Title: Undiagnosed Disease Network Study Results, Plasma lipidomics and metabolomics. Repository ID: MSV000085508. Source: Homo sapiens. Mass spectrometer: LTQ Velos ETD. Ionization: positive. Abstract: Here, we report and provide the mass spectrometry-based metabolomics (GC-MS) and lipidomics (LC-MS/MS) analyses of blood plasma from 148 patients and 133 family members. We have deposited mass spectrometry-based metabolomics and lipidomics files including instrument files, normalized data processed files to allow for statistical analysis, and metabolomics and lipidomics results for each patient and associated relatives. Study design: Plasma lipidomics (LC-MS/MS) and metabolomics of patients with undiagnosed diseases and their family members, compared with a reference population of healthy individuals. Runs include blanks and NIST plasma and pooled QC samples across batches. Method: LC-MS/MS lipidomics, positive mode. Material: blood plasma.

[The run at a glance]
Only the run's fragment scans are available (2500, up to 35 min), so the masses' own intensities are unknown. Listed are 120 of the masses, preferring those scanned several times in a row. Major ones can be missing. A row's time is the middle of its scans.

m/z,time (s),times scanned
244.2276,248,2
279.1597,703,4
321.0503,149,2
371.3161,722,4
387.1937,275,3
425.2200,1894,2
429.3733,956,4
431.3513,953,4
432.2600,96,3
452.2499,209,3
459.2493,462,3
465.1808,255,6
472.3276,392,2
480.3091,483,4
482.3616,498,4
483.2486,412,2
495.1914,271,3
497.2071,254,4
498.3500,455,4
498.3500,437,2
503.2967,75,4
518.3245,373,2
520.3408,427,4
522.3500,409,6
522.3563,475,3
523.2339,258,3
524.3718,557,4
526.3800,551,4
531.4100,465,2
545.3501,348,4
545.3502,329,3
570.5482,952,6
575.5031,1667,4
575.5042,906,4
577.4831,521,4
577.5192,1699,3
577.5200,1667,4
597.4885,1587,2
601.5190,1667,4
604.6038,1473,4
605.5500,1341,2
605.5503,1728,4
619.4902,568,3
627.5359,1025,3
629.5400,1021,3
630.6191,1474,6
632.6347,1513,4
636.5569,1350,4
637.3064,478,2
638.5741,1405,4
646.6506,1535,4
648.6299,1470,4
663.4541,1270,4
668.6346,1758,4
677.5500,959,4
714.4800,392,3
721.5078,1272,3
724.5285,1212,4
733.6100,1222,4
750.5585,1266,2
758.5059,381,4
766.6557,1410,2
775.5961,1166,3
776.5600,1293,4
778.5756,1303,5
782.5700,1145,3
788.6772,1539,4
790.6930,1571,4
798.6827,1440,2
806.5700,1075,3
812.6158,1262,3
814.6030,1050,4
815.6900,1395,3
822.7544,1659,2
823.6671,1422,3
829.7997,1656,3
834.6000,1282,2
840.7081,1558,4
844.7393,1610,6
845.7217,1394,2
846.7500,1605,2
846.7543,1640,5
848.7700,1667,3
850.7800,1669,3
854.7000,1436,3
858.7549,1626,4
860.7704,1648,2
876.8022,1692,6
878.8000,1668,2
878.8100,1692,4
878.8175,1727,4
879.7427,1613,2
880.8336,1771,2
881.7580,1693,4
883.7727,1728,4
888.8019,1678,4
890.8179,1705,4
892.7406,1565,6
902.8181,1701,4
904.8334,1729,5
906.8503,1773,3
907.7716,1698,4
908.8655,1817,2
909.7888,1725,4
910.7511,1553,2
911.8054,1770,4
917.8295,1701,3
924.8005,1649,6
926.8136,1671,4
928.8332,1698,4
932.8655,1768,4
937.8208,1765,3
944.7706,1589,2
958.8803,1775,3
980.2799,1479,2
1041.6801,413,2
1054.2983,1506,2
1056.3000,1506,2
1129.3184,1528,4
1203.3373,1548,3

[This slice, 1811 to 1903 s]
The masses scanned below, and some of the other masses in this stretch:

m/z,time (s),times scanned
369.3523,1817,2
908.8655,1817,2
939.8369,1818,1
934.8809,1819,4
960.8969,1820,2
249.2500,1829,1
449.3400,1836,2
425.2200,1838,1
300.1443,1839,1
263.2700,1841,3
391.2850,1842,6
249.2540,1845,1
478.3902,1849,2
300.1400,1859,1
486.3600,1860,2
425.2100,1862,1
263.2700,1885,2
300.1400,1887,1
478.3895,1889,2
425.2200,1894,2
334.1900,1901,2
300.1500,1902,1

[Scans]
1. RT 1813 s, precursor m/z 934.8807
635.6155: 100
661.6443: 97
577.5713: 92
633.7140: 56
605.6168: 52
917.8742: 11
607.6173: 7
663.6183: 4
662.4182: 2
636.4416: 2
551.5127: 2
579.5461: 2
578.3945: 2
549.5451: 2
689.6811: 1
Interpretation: Best ion formula, uncertain: C59H116NO6+.

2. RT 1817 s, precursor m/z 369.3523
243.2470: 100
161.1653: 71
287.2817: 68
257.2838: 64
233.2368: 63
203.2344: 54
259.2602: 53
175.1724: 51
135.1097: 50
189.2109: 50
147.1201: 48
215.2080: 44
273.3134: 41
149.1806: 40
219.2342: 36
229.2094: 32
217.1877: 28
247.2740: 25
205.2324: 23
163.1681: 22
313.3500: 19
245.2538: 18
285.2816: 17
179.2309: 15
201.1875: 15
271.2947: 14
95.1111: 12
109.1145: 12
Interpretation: The ion is C27H45+. A better scan would help confirm this. Much of the strong signal is not assigned to this ion.

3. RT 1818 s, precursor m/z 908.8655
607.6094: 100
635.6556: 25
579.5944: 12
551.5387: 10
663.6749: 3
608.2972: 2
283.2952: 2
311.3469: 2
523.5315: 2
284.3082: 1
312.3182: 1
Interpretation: The ion is C57H114NO6+.

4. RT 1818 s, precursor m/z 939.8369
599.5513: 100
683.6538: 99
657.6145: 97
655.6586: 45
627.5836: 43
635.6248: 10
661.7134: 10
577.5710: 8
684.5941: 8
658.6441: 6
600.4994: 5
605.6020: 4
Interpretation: Best ion formula, uncertain: C61H111O6+. A better scan would help confirm this.

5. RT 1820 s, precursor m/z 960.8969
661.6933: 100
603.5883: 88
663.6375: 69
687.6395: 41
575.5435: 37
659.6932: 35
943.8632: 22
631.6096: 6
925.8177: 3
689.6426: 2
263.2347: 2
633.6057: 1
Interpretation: The ion is C61H118NO6+.

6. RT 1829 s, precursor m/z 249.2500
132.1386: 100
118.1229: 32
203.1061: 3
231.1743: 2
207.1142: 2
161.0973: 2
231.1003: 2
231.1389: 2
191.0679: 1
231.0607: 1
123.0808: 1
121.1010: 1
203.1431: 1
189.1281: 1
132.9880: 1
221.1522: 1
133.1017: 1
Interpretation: Formula: undetermined. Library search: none.

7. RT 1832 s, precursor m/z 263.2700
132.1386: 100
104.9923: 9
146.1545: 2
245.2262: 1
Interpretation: Best ion formula, uncertain: C14H35N2O2+.
Peaks:
m/z 132.1386 C7H18NO+

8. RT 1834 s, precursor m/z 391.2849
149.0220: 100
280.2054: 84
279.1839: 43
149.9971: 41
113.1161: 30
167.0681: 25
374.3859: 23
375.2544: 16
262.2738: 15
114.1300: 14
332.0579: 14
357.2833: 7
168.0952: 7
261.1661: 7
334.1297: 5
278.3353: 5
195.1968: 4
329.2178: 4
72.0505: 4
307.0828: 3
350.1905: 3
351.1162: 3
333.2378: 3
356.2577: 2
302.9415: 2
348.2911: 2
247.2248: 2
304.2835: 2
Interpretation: Best ion formula, uncertain: C24H39O4+.

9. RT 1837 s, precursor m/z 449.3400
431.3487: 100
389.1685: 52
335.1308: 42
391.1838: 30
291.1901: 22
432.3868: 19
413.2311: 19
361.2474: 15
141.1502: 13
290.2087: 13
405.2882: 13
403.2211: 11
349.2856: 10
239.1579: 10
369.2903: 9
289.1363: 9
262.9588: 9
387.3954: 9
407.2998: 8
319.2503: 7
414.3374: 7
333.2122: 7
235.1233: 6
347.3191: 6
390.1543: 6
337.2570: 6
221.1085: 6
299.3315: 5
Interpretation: Best ion formula, uncertain: C26H45N2O4+. A better scan would help confirm this.

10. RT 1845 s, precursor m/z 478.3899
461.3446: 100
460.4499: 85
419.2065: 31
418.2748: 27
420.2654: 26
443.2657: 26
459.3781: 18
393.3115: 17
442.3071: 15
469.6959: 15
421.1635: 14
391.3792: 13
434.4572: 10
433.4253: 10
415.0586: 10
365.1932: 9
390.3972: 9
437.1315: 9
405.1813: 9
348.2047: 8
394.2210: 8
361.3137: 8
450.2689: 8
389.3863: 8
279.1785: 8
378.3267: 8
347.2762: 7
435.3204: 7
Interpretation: Best ion formula, uncertain: C29H52NO4+. A better scan would help confirm this.

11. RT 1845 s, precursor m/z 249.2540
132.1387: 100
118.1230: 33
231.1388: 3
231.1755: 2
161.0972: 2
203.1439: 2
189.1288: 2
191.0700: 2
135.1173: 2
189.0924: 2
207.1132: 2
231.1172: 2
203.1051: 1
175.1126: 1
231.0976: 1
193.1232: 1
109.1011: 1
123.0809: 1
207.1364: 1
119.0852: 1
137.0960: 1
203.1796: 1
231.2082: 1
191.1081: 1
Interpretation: Small ions: 132.1387 C7H18NO+, 118.1230 C6H16NO+. Formula: undetermined. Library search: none.

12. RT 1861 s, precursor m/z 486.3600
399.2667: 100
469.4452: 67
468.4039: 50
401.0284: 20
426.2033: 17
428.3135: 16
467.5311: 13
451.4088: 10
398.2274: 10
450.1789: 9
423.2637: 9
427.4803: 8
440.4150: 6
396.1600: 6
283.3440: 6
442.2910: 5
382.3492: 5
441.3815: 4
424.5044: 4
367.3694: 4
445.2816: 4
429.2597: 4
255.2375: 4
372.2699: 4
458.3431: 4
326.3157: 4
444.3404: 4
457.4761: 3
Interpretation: Best ion formula, uncertain: C30H48NO4+. A better scan would help confirm this.

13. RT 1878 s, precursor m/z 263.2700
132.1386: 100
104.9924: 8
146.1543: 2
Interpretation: Best ion formula, uncertain: C14H35N2O2+.
Peaks:
m/z 132.1386 C7H18NO+

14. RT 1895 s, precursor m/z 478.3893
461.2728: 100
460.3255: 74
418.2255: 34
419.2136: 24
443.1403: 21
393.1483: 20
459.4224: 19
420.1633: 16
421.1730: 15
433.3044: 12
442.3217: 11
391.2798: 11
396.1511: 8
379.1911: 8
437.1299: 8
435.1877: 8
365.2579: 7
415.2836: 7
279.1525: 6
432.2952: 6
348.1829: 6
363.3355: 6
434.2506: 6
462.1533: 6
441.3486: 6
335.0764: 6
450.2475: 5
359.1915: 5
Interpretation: Best ion formula, uncertain: C29H52NO4+. A better scan would help confirm this.

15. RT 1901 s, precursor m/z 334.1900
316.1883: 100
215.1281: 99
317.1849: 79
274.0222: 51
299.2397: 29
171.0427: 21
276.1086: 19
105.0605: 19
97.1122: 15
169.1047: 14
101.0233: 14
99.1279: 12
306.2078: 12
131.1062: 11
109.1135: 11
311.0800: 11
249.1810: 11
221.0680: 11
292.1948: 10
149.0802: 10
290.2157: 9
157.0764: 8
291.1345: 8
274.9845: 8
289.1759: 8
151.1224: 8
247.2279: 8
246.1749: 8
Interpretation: Small ions: 157.0764 C10H9N2+, 101.0233 C4H5O3+. Formula: undetermined. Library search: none.

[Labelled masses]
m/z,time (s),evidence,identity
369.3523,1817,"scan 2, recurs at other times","probably C27H45+ (the spectrum may be mixed) (perhaps background, or a peak's tail)"
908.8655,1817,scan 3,probably C57H114NO6+
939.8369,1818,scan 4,tentatively C61H111O6+
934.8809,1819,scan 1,tentatively C59H116NO6+
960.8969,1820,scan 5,probably C61H118NO6+
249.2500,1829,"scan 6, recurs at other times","unknown (perhaps background, or a peak's tail)"
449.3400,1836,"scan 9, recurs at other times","tentatively C26H45N2O4+ (perhaps background, or a peak's tail)"
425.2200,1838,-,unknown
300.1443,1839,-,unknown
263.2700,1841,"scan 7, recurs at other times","tentatively C14H35N2O2+ (perhaps background, or a peak's tail)"
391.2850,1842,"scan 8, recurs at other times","tentatively C24H39O4+ (perhaps background, or a peak's tail)"
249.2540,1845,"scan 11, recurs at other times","unknown (perhaps background, or a peak's tail)"
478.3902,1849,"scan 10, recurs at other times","tentatively C29H52NO4+ (perhaps background, or a peak's tail)"
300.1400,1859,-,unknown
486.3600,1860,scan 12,tentatively C30H48NO4+
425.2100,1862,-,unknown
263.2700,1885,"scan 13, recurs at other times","tentatively C14H35N2O2+ (perhaps background, or a peak's tail)"
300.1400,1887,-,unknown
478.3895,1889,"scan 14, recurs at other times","tentatively C29H52NO4+ (perhaps background, or a peak's tail)"
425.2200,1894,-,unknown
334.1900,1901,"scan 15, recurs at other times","unknown (perhaps background, or a peak's tail)"
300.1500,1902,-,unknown